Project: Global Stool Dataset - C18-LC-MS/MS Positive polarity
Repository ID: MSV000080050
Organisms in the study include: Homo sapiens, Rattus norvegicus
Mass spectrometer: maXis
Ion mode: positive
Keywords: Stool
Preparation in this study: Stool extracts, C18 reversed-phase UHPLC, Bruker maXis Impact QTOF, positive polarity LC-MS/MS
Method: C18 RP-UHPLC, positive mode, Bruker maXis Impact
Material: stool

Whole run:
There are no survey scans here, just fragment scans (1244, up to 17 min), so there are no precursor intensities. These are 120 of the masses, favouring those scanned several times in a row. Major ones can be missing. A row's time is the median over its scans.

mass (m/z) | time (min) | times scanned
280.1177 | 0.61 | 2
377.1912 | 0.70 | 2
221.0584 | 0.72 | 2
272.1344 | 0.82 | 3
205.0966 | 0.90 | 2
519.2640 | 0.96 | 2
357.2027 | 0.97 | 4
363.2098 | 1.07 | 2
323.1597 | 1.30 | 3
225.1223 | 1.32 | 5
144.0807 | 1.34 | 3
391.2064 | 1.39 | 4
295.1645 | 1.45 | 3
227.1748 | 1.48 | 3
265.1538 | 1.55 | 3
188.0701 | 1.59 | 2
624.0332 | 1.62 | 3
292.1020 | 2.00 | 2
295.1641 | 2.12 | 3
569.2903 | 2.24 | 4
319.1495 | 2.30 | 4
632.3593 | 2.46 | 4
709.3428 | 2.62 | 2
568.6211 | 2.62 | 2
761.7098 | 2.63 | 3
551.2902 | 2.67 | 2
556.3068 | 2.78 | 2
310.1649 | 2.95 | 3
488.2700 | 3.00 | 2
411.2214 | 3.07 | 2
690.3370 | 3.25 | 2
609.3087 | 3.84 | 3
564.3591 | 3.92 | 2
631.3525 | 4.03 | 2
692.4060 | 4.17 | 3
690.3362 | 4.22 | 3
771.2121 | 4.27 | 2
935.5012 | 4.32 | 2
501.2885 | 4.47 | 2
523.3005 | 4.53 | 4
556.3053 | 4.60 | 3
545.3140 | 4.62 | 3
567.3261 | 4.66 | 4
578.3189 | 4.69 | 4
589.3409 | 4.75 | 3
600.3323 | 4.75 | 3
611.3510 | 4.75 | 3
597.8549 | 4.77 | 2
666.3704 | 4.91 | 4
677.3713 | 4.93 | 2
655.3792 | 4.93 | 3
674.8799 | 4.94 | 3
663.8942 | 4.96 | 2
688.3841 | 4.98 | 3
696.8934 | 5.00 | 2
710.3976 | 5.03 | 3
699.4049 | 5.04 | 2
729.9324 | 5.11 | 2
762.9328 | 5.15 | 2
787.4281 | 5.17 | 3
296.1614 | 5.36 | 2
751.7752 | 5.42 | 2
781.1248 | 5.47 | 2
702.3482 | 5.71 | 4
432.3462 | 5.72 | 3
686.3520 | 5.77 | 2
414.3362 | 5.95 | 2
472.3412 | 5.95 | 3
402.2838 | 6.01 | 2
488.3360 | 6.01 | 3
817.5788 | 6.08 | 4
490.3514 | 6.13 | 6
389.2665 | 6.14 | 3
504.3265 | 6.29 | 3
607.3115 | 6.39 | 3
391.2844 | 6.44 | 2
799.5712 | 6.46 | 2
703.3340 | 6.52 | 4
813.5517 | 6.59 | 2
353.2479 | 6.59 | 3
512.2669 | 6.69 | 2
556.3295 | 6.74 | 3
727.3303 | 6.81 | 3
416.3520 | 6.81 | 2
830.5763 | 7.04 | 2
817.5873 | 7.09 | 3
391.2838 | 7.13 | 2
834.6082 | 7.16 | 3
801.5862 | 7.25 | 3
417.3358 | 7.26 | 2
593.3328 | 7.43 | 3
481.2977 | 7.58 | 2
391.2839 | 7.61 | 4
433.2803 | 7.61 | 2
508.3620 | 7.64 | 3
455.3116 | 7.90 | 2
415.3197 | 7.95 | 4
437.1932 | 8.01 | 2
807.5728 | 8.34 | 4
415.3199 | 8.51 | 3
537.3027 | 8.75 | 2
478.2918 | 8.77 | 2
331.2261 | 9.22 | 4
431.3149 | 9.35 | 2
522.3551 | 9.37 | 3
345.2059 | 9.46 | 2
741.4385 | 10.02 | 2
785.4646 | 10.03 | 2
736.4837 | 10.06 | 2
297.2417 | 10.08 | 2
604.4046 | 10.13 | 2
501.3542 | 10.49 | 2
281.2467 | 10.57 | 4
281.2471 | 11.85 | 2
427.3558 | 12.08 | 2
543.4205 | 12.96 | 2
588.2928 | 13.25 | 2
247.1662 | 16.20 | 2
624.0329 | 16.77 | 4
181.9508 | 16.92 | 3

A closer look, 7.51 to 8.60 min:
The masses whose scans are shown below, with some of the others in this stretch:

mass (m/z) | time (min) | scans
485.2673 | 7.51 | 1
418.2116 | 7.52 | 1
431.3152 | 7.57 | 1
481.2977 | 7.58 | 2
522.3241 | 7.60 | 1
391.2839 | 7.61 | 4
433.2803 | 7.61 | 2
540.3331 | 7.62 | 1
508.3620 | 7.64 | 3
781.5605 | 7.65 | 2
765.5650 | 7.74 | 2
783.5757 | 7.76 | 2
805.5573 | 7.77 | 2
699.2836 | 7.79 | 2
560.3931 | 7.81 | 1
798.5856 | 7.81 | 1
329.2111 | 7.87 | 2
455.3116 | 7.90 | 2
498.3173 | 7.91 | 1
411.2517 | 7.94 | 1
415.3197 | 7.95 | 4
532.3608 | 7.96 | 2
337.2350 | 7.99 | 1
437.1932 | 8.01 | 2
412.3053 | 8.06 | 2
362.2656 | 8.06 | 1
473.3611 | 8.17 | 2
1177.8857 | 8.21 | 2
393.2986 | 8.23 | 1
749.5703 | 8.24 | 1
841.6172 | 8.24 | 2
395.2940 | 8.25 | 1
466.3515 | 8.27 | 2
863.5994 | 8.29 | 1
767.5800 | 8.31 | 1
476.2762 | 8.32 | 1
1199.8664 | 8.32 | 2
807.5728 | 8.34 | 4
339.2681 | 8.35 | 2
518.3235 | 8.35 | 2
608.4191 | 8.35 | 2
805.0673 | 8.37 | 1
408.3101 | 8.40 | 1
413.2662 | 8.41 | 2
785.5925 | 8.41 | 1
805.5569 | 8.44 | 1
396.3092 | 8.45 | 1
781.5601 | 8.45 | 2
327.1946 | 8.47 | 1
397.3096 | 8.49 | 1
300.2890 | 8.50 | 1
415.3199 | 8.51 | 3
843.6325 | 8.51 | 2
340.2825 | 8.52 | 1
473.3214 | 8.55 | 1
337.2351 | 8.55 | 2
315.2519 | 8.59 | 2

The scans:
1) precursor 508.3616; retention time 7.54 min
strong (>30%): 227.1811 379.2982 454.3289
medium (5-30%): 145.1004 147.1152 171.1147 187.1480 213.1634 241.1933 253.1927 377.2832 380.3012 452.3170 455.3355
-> Ion C29H50NO6+, likely [M+H]+ of C29H49NO6; structure open. Likely class: Steroids and steroid derivatives.
Peaks:
  m/z 455.3355 C26H47O6+ (C3H3N lost)
  m/z 454.3289 C29H44NO3+ (3 H2O lost)
  m/z 379.2982 C27H39O+
  m/z 377.2832 C27H37O+
  m/z 253.1927 C19H25+
  m/z 241.1933 C18H25+
  m/z 213.1634 C16H21+
  m/z 187.1480 C14H19+
  m/z 147.1152 C11H15+
  m/z 145.1004 C11H13+
Ranked candidates for C29H49NO6 [M+H]+:
  CC(CCCC(C)C1CCC2C3C(O)CC4CC(O)CCC4(C)C3CC(O)C12C)C(=O)NCC(=O)O (in silico) (12%)
  something else (88%)

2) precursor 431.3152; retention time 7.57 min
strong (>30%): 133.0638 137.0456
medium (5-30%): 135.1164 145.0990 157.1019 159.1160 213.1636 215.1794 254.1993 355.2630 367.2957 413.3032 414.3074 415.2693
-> The ion is C27H43O4+. Much of the strong signal is not assigned to this ion.

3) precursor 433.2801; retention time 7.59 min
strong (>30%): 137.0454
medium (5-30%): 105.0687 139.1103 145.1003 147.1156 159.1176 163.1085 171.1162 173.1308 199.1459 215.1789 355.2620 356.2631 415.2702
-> Losses from the precursor: H2O to 415.2702. Low-mass fragments fit 171.1162 C13H15+, 145.1003 C11H13+.

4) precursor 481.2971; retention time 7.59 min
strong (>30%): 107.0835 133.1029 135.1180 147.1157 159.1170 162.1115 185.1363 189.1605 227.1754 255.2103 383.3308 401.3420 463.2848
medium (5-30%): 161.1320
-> Ion C27H45O5S+, likely [M+H-2H2O]+ of C27H48O7S; structure open.
Peaks:
  m/z 463.2848 C27H43O4S+ (H2O lost)
  m/z 401.3420 C27H45O2+ (SO3 lost)
  m/z 383.3308 C27H43O+ (H2O4S lost)
  m/z 255.2103 C19H27+
  m/z 185.1363 C11H21S+
  m/z 161.1320 C12H17+
  m/z 159.1170 C12H15+
  m/z 147.1157 C11H15+
Ranked candidates for C27H48O7S [M+H-2H2O]+:
  CC(CCCC(C)C1CCC2C3C(O)CC4CC(O)CCC4(C)C3CC(O)C12C)COS(=O)(=O)O (in silico) (10%)
  something else (90%)

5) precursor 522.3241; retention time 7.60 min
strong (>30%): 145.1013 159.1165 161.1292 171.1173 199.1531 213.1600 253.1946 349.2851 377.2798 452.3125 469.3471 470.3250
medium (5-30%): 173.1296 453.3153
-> The ion is C29H48NO5S+. This ion alone may not settle the call.
Peaks:
  m/z 452.3125 C29H42NO3+
  m/z 377.2798 C27H37O+
  m/z 253.1946 C19H25+
  m/z 171.1173 C13H15+
  m/z 159.1165 C12H15+
  m/z 145.1013 C11H13+

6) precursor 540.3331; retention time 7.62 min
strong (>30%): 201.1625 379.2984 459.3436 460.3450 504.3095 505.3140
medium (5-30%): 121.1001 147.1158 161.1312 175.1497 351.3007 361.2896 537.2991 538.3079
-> Ion formula probably C29H50NO6S+. The call may need more than this one scan.
Peaks:
  m/z 504.3095 C29H46NO4S+ (2 H2O lost)
  m/z 459.3436 C29H47O4+ (H3NO2S lost)
  m/z 379.2984 C27H39O+
  m/z 201.1625 C15H21+
  m/z 175.1497 C10H23S+
  m/z 161.1312 C12H17+
  m/z 147.1158 C11H15+
  m/z 121.1001 C9H13+
Ranked candidates for C29H51NO7S [M+H-H2O]+:
  CC(CCCC(C)C1CCC2C3C(O)CC4CC(O)CCC4(C)C3CC(O)C12C)C(=O)NCCS(=O)(=O)O (16%)
  something else (84%)

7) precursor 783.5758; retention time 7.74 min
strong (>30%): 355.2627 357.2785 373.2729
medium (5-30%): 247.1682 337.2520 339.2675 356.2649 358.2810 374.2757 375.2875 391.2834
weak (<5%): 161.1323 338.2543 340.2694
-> [M+H]+ of C48H78O8; a weak lead is CC(CCC(=O)O)C1CCC2C3C(O)CC4CC(OC(=O)CCC(C)C5CCC6C7C(O)CC8CC(O)CCC8(C)C7CC(O)C56C)CCC4(C)C3CCC12C or something close to it.
Peaks:
  m/z 391.2834 C24H39O4+
  m/z 375.2875 C24H39O3+
  m/z 373.2729 C24H37O3+
  m/z 357.2785 C24H37O2+
  m/z 355.2627 C24H35O2+
  m/z 339.2675 C24H35O+
  m/z 337.2520 C24H33O+
  m/z 247.1682 C16H23O2+
  m/z 161.1323 C12H17+
Ranked candidates for C48H78O8 [M+H]+:
  CC(CCC(=O)O)C1CCC2C3C(O)CC4CC(OC(=O)CCC(C)C5CCC6C7C(O)CC8CC(O)CCC8(C)C7CC(O)C56C)CCC4(C)C3CCC12C (26%)
  CC(CCC(=O)OC1CCC2(C)C(C1)CC(O)C1C2CC(O)C2(C)C(C(C)CCC(=O)O)CCC12)C1CCC2C3CCC4CC(O)CCC4(C)C3CC(O)C12C (10%)
  CC(CCC(=O)OC1CCC2(C)C(C1)CC(O)C1C2CC(O)C2(C)C(C(C)CCC(=O)O)CCC12)C1CCC2C3C(O)CC4CC(O)CCC4(C)C3CCC12C (7%)
  something else (57%)

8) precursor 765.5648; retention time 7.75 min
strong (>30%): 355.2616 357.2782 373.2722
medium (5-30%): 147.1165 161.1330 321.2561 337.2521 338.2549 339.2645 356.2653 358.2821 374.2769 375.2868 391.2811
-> Elutes with scan 7, and the two masses fit one molecule, C48H78O8, as [M+H]+ there and [M+H-H2O]+ here. So this ion is probably C48H77O7+.
Peaks:
  m/z 391.2811 C24H39O4+
  m/z 375.2868 C24H39O3+
  m/z 373.2722 C24H37O3+
  m/z 357.2782 C24H37O2+
  m/z 355.2616 C24H35O2+
  m/z 337.2521 C24H33O+
  m/z 321.2561 C24H33+
  m/z 161.1330 C12H17+
  m/z 147.1165 C11H15+
Ranked candidates:
  CC(CCC(=O)OC1CCC2(C)C(C1)CC(O)C1C2CCC2(C)C(C(C)CCC(=O)O)CCC12)C1CCC2C3C(=O)CC4CC(O)CCC4(C)C3CCC12C as [M+H]+ (26%)
  CC(CCC(=O)O)C1CCC2C3C(O)CC4CC(OC(=O)CCC(C)C5CCC6C7C(O)CC8CC(O)CCC8(C)C7CC(O)C56C)CCC4(C)C3CCC12C as [M+H-H2O]+ (9%)
  CC(CCC(=O)OC1CCC2(C)C(CCC3C2CC(O)C2(C)C(C(C)CCC(=O)O)CCC32)C1)C1CCC2C3CCC4CC(O)CCC4(C)C3CC(=O)C12C as [M+H]+ (4%)
  CC(CCC(=O)O)C1CCC2C3C(O)CC4CC(OC(=O)CCC(C)C5CCC6C7CCC8CC(O)CCC8(C)C7CC(=O)C56C)CCC4(C)C3CCC12C as [M+H]+ (in silico) (3%)
  something else (58%)

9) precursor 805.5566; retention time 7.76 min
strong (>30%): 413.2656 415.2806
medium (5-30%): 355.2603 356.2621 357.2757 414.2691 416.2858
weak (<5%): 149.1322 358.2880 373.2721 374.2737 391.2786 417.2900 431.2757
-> Elutes with scan 7, and together they fit one molecule, C48H78O8, as [M+H]+ there and [M+Na]+ here. So this ion is probably C48H78NaO8+.
Ranked candidates for C48H78O8 [M+Na]+:
  CC(CCC(=O)OC1CCC2(C)C(C1)CC(O)C1C2CC(O)C2(C)C(C(C)CCC(=O)O)CCC12)C1CCC2C3CCC4CC(O)CCC4(C)C3CC(O)C12C (13%)
  CC(CCC(=O)OC1CCC2(C)C(C1)CC(O)C1C2CC(O)C2(C)C(C(C)CCC(=O)O)CCC12)C1CCC2C3C(O)CC4CC(O)CCC4(C)C3CCC12C (11%)
  something else (76%)

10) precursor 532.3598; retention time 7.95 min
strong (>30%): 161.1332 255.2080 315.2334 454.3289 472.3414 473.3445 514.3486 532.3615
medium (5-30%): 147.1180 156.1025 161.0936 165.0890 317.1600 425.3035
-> Ion formula probably C31H50NO6+. This scan alone may not settle the call.
Peaks:
  m/z 532.3615 C31H50NO6+ (precursor)
  m/z 514.3486 C31H48NO5+ (H2O lost)
  m/z 472.3414 C29H46NO4+ (C2H4O2 lost)
  m/z 454.3289 C29H44NO3+ (C2H6O3 lost)
  m/z 425.3035 C28H41O3+
  m/z 317.1600 C18H23NO4+•
  m/z 255.2080 C19H27+
  m/z 156.1025 C8H14NO2+

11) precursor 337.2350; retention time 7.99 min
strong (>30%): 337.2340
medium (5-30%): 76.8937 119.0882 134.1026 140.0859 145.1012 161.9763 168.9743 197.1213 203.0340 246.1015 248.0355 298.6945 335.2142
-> Ion formula probably C20H33O4+. This scan alone may not settle the call. Much of the strong signal is not assigned to this ion.

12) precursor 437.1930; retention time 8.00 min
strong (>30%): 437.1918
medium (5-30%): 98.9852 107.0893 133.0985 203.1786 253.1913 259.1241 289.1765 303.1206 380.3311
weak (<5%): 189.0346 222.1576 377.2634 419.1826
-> Ion formula probably C24H30NaO6+.

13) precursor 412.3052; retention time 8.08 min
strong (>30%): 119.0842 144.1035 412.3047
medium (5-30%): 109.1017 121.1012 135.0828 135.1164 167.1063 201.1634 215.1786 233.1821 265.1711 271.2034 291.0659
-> Ion formula probably C23H42NO5+.

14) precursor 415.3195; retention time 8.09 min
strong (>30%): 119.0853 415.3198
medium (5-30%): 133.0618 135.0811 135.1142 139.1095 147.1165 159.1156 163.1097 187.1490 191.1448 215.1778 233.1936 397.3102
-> The ion is C27H43O3+.
Peaks:
  m/z 415.3198 C27H43O3+ (precursor)
  m/z 397.3102 C27H41O2+ (H2O lost)
  m/z 215.1778 C16H23+
  m/z 159.1156 C12H15+
  m/z 147.1165 C11H15+
  m/z 135.0811 C9H11O+
  m/z 119.0853 C9H11+

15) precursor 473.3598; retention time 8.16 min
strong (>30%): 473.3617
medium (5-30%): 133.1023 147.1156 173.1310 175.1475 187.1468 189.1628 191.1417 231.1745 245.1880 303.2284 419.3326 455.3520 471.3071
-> The ion is C30H49O4+.
Peaks:
  m/z 473.3617 C30H49O4+ (precursor)
  m/z 455.3520 C30H47O3+ (H2O lost)
  m/z 245.1880 C17H25O+
  m/z 231.1745 C16H23O+
  m/z 191.1417 C13H19O+
  m/z 189.1628 C14H21+
  m/z 187.1468 C14H19+
  m/z 175.1475 C13H19+
  m/z 173.1310 C13H17+
  m/z 147.1156 C11H15+
Ranked candidates for C30H48O4 [M+H]+:
  CC1(C)CC(O)C2(C)CCC3(C)C(=CC(=O)C4C5(C)CCC(O)C(C)(CO)C5CCC43C)C2C1 (45%)
  CC1(C)CCC2(CO)CCC3(C)C(=CC(=O)C4C5(C)CCC(O)C(C)(CO)C5CCC43C)C2C1 (15%)
  something else (40%)

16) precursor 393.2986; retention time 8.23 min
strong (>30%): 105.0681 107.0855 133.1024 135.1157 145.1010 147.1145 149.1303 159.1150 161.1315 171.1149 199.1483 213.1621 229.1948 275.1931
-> The ion is C24H41O4+. Much of the strong signal is not assigned to this ion.

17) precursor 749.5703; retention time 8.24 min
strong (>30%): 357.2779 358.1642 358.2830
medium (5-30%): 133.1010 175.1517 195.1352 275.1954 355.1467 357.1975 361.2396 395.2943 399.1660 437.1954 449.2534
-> Ion formula probably C48H77O6+. This scan alone may not settle the call.
Peaks:
  m/z 395.2943 C27H39O2+
  m/z 357.2779 C24H37O2+
  m/z 133.1010 C10H13+

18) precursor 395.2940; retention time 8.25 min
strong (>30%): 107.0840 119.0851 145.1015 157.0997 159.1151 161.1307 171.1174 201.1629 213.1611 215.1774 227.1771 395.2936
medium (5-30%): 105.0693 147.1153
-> Ion formula probably C27H39O2+.
Peaks:
  m/z 395.2936 C27H39O2+ (precursor)
  m/z 227.1771 C17H23+
  m/z 215.1774 C16H23+
  m/z 201.1629 C15H21+
  m/z 171.1174 C13H15+
  m/z 157.0997 C12H13+
  m/z 147.1153 C11H15+
  m/z 145.1015 C11H13+
  m/z 119.0851 C9H11+
  m/z 107.0840 C8H11+
  m/z 105.0693 C8H9+

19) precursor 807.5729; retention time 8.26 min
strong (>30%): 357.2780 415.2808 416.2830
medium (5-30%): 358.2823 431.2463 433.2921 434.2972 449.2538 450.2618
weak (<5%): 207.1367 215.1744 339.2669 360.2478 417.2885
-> The ion is C48H80NaO8+. Likely class: Steroids and steroid derivatives.
Peaks:
  m/z 449.2538 C25H37O7+
  m/z 357.2780 C24H37O2+

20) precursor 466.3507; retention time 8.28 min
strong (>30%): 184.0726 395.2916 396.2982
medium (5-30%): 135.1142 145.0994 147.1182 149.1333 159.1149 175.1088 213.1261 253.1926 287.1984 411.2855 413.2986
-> Unassigned.

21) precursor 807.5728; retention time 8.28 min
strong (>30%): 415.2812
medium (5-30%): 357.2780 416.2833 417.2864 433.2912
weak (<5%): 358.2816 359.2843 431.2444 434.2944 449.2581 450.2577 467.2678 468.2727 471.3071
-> The ion is C48H80NaO8+. Likely class: Steroids and steroid derivatives.
Peaks:
  m/z 357.2780 C24H37O2+

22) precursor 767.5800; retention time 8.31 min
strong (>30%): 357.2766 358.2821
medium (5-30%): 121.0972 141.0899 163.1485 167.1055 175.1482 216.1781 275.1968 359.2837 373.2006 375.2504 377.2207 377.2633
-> Ion formula probably C48H79O7+. Likely class: Steroids and steroid derivatives.
Peaks:
  m/z 375.2504 C23H35O4+
  m/z 373.2006 C22H29O5+
  m/z 357.2766 C24H37O2+
  m/z 175.1482 C13H19+
  m/z 167.1055 C10H15O2+
  m/z 163.1485 C12H19+
  m/z 141.0899 C8H13O2+

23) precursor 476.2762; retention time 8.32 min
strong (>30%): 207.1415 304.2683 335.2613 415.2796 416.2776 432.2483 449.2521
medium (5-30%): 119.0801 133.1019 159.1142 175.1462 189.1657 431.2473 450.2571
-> Low-mass fragments fit 119.0801 C4H11N2O2+.

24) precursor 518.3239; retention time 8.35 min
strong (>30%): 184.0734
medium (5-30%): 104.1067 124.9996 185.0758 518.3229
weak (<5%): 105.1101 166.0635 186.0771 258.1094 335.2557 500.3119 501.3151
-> Fragments are those of a lysophosphatidylcholine. Mass fits LPC 18:3, C26H48NO7P, as [M+H]+.
Peaks:
  m/z 518.3229 C26H49NO7P+ (precursor)
  m/z 184.0734 C5H15NO4P+
  m/z 124.9996 C2H6O4P+
  m/z 104.1067 C5H14NO+

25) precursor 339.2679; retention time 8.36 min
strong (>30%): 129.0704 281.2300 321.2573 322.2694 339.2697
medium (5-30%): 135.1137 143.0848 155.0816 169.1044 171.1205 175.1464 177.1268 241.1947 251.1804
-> Ion formula probably C24H35O+. Much of the strong signal is not assigned to this ion.

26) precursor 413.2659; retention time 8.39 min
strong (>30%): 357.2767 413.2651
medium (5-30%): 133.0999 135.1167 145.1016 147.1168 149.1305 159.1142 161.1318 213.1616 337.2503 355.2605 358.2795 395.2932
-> Likely 7alpha-hydroxy-3-oxo-5beta-cholan-24-oate, CC(CCC(=O)O)C1CCC2C3C(O)CC4CC(=O)CCC4(C)C3CCC12C or a close isomer (C24H38O4, [M+Na]+).
Peaks:
  m/z 413.2651 C24H38NaO4+ (precursor)
  m/z 161.1318 C12H17+
  m/z 147.1168 C11H15+
  m/z 145.1016 C11H13+
  m/z 135.1167 C10H15+
  m/z 133.0999 C10H13+

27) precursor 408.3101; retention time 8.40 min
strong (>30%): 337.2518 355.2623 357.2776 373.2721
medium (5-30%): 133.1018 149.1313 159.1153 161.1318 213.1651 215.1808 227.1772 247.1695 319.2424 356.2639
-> Comes out with scan 26, and together they fit one molecule, C24H38O4, as [M+Na]+ there and [M+NH4]+ here. [M+NH4]+ of C24H38O4; a weak lead is 7alpha-hydroxy-3-oxo-5beta-cholan-24-oate, CC(CCC(=O)O)C1CCC2C3C(O)CC4CC(=O)CCC4(C)C3CCC12C or something close to it.
Peaks:
  m/z 373.2721 C24H37O3+ (H2O + NH3 lost)
  m/z 355.2623 C24H35O2+ (2 H2O + NH3 lost)
  m/z 337.2518 C24H33O+
  m/z 319.2424 C24H31+
  m/z 247.1695 C16H23O2+
  m/z 161.1318 C12H17+
  m/z 159.1153 C12H15+
  m/z 149.1313 C11H17+
  m/z 133.1018 C10H13+
Ranked candidates for C24H38O4 [M+NH4]+:
  7alpha-hydroxy-3-oxo-5beta-cholan-24-oate, CC(CCC(=O)O)C1CCC2C3C(O)CC4CC(=O)CCC4(C)C3CCC12C (33%)
  12alpha-hydroxy-3-oxo-5beta-cholan-24-oate, CC(CCC(=O)O)C1CCC2C3CCC4CC(=O)CCC4(C)C3CC(O)C12C (24%)
  3beta-Hydroxy-11-oxo-5beta-cholan-24-oic Acid, CC(CCC(=O)O)C1CCC2C3CCC4CC(O)CCC4(C)C3C(=O)CC12C (6%)
  CC(CCC(=O)O)C1CCC2C3CC(=O)C4CC(O)CCC4(C)C3CCC12C (5%)
  something else (32%)

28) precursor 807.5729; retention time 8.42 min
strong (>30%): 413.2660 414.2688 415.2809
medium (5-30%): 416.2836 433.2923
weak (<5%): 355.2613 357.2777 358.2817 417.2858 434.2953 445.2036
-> The ion is C48H80NaO8+. Likely class: Steroids and steroid derivatives.

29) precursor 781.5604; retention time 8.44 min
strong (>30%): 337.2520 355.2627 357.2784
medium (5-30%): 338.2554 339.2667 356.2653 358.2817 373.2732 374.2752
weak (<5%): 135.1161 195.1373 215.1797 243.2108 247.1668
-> Elutes with scan 26, and the two masses fit one molecule, C24H38O4, as [M+Na]+ there and [2M+H]+ here. So this ion is probably C48H77O8+.
Peaks:
  m/z 373.2732 C24H37O3+
  m/z 357.2784 C24H37O2+
  m/z 355.2627 C24H35O2+
  m/z 339.2667 C24H35O+
  m/z 337.2520 C24H33O+
  m/z 215.1797 C16H23+
  m/z 195.1373 C12H19O2+
Ranked candidates:
  7alpha-hydroxy-3-oxo-5beta-cholan-24-oate, CC(CCC(=O)O)C1CCC2C3C(O)CC4CC(=O)CCC4(C)C3CCC12C as [2M+H]+ (10%)
  CC(CCC(=O)O)C1CCC2C3C(O)CC4CC(OC(=O)CCC(C)C5CCC6C7C(O)CC8CC(O)CCC8(C)C7CC(=O)C56C)CCC4(C)C3CCC12C as [M+H]+ (5%)
  12alpha-hydroxy-3-oxo-5beta-cholan-24-oate, CC(CCC(=O)O)C1CCC2C3CCC4CC(=O)CCC4(C)C3CC(O)C12C as [2M+H]+ (4%)
  something else (81%)

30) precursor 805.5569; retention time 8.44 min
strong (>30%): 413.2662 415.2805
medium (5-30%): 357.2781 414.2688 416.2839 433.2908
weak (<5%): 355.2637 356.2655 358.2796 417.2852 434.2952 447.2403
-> [M+Na]+ of C48H78O8; a weak lead is CC(CCC(=O)O)C1CCC2C3C(O)CC4CC(OC(=O)CCC(C)C5CCC6C7C(O)CC8CC(O)CCC8(C)C7CC(O)C56C)CCC4(C)C3CCC12C or something close to it. This ion alone may not settle the call.
Peaks:
  m/z 357.2781 C24H37O2+

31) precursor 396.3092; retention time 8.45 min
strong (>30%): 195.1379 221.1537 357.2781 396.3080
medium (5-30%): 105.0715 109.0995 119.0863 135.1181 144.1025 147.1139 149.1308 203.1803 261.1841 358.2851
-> Ion formula probably C23H42NO4+. Much of the strong signal is not assigned to this ion.

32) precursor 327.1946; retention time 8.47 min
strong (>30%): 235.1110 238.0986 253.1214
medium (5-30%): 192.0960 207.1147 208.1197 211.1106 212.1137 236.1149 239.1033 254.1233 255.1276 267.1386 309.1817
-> The ion is C21H27O3+.
Peaks:
  m/z 309.1817 C21H25O2+ (H2O lost)
  m/z 267.1386 C18H19O2+ (C3H8O lost)
  m/z 253.1214 C17H17O2+ (C4H10O lost)
  m/z 238.0986 C16H14O2+•
  m/z 211.1106 C15H15O+
  m/z 207.1147 C16H15+
Ranked candidates for C21H26O3 [M+H]+:
  3-(1-hydroxypentyl)-6,6,9-trimethylbenzo[c]chromen-1-ol, CCCCC(O)c1cc(O)c2c(c1)OC(C)(C)c1ccc(C)cc1-2 (8%)
  11-Hydroxycannabinol, CCCCCc1cc(O)c2c(c1)OC(C)(C)c1ccc(CO)cc1-2 (3%)
  something else (89%)

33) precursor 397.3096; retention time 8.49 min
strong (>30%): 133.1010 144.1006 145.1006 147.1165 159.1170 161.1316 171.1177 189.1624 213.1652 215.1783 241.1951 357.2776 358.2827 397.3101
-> Ion C27H41O2+, likely [M+H-2H2O]+ of C27H44O4; structure open. Likely class: Steroids and steroid derivatives.
Peaks:
  m/z 397.3101 C27H41O2+ (precursor)
  m/z 358.2827 C24H38O2+•
  m/z 357.2776 C24H37O2+ (C3H4 lost)
  m/z 241.1951 C18H25+
  m/z 215.1783 C16H23+
  m/z 189.1624 C14H21+
  m/z 161.1316 C12H17+
  m/z 159.1170 C12H15+
  m/z 147.1165 C11H15+
  m/z 145.1006 C11H13+
  m/z 133.1010 C10H13+
Ranked candidates for C27H44O4 [M+H-2H2O]+:
  C=CCOC(=O)CCC(C)C1CCC2C3CCC4CC(O)CCC4(C)C3CC(O)C12C (45%)
  C=CCC1C(O)C2C3CCC(C(C)CCC(=O)O)C3(C)CCC2C2(C)CCC(O)CC12 (7%)
  Isolithocholic acid, acetate-methyl ester, COC(=O)CCC(C)C1CCC2C3CCC4CC(OC(C)=O)CCC4(C)C3CCC12C (4%)
  something else (44%)

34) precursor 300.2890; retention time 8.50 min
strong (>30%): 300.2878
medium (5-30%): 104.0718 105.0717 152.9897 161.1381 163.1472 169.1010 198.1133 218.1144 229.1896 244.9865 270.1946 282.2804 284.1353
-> The ion is C18H38NO2+. Much of the strong signal is not assigned to this ion.

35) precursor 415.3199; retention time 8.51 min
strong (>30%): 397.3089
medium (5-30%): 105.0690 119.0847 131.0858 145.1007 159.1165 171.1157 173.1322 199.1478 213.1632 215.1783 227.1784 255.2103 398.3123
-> Comes out with scan 33, and the two masses fit one molecule, C27H44O4, as [M+H-2H2O]+ there and [M+H-H2O]+ here. The ion is then C27H43O3+.
Peaks:
  m/z 397.3089 C27H41O2+ (H2O lost)
  m/z 255.2103 C19H27+
  m/z 227.1784 C17H23+
  m/z 215.1783 C16H23+
  m/z 213.1632 C16H21+
  m/z 199.1478 C15H19+
  m/z 173.1322 C13H17+
  m/z 171.1157 C13H15+
  m/z 159.1165 C12H15+
  m/z 145.1007 C11H13+
  m/z 131.0858 C10H11+
  m/z 119.0847 C9H11+
  m/z 105.0690 C8H9+

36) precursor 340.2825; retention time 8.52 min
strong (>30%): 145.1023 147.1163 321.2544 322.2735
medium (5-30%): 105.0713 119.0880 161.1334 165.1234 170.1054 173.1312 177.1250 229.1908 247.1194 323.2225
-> Ion formula probably C20H38NO3+. Much of the strong signal is not assigned to this ion.

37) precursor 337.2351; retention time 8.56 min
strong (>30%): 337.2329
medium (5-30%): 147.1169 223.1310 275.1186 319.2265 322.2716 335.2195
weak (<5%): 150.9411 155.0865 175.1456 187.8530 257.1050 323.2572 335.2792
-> The ion is C18H34NaO4+. This ion alone may not settle the call.

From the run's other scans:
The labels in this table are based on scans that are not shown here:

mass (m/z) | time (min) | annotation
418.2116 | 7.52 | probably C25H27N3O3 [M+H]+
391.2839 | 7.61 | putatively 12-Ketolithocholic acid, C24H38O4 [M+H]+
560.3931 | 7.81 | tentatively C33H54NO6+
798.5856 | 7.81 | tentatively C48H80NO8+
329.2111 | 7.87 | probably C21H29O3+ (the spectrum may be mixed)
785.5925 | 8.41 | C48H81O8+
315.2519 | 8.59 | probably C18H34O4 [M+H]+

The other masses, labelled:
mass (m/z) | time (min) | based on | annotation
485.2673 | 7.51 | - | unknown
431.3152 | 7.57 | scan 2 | probably C27H43O4+ (the spectrum may be mixed)
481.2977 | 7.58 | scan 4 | probably C27H48O7S [M+H-2H2O]+
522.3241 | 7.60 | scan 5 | probably C29H48NO5S+
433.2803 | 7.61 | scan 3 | unknown
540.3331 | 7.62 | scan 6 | tentatively C29H50NO6S+
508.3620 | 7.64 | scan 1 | probably C29H49NO6 [M+H]+
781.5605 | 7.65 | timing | probably [2M+H]+ of the molecule that gives 391.2839 (putatively 12-Ketolithocholic acid)
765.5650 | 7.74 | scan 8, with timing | probably [M+H-H2O]+ of the molecule that gives 783.5757 (C48H78O8)
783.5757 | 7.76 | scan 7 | tentatively CC(CCC(=O)O)C1CCC2C3C(O)CC4CC(OC(=O)CCC(C)C5CCC6C7C(O)CC8CC(O)CCC8(C)C7CC(O)C56C)CCC4(C)C3CCC12C or an isomer, C48H78O8 [M+H]+
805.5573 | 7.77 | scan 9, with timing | probably [M+Na]+ of the molecule that gives 783.5757 (C48H78O8)
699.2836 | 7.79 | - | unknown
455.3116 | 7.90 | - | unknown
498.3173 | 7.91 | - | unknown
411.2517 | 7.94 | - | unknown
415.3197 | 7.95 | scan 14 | C27H43O3+
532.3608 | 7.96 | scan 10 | tentatively C31H50NO6+
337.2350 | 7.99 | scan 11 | tentatively C20H33O4+ (the spectrum may be mixed)
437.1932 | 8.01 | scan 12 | tentatively C24H30NaO6+
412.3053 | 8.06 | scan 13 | tentatively C23H42NO5+
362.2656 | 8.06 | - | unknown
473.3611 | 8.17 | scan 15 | C30H49O4+
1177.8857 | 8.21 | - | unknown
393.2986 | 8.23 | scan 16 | probably C24H41O4+ (the spectrum may be mixed)
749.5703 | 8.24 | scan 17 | tentatively C48H77O6+
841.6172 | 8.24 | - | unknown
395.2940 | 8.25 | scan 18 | tentatively C27H39O2+
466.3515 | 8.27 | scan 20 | unknown
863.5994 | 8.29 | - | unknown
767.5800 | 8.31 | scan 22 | tentatively C48H79O7+
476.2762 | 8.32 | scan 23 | unknown
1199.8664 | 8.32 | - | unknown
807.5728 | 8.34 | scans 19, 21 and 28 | C48H80NaO8+
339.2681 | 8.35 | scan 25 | tentatively C24H35O+ (the spectrum may be mixed)
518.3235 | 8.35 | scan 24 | LPC 18:3, C26H48NO7P [M+H]+
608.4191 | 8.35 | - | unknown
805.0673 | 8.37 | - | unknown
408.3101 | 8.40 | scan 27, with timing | probably [M+NH4]+ of the molecule that gives 413.2662 (likely 7alpha-hydroxy-3-oxo-5beta-cholan-24-oate or an isomer)
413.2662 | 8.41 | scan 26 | likely 7alpha-hydroxy-3-oxo-5beta-cholan-24-oate or an isomer, C24H38O4 [M+Na]+
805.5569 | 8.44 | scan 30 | tentatively CC(CCC(=O)O)C1CCC2C3C(O)CC4CC(OC(=O)CCC(C)C5CCC6C7C(O)CC8CC(O)CCC8(C)C7CC(O)C56C)CCC4(C)C3CCC12C or an isomer, C48H78O8 [M+Na]+
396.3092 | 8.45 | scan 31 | tentatively C23H42NO4+ (the spectrum may be mixed)
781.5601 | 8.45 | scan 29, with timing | probably [2M+H]+ of the molecule that gives 413.2662 (likely 7alpha-hydroxy-3-oxo-5beta-cholan-24-oate or an isomer)
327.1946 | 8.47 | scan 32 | C21H27O3+
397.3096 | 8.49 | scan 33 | probably C27H44O4 [M+H-2H2O]+
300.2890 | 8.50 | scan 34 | probably C18H38NO2+ (the spectrum may be mixed)
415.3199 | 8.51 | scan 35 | C27H43O3+
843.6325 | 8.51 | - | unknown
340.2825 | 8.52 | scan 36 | tentatively C20H38NO3+ (the spectrum may be mixed)
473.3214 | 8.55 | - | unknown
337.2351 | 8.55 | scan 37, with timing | probably [M+Na]+ of the molecule that gives 315.2519 (C18H34O4)

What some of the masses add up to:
- At 7.61 min, 2 masses probably come from one molecule, putatively 12-Ketolithocholic acid (C24H38O4): 391.2839 [M+H]+ and 781.5605 [2M+H]+.
- At 7.76 min, 3 masses probably come from one molecule, tentatively CC(CCC(=O)O)C1CCC2C3C(O)CC4CC(OC(=O)CCC(C)C5CCC6C7C(O)CC8CC(O)CCC8(C)C7CC(O)C56C)CCC4(C)C3CCC12C or an isomer (C48H78O8): 783.5757 [M+H]+, 805.5573 [M+Na]+ and 765.5650 [M+H-H2O]+.
- At 8.41 min, 3 masses probably come from one molecule, likely 7alpha-hydroxy-3-oxo-5beta-cholan-24-oate or an isomer (C24H38O4): 413.2662 [M+Na]+, 408.3101 [M+NH4]+ and 781.5601 [2M+H]+.
- At 8.59 min, 2 masses probably come from one molecule, C18H34O4: 315.2519 [M+H]+ and 337.2351 [M+Na]+.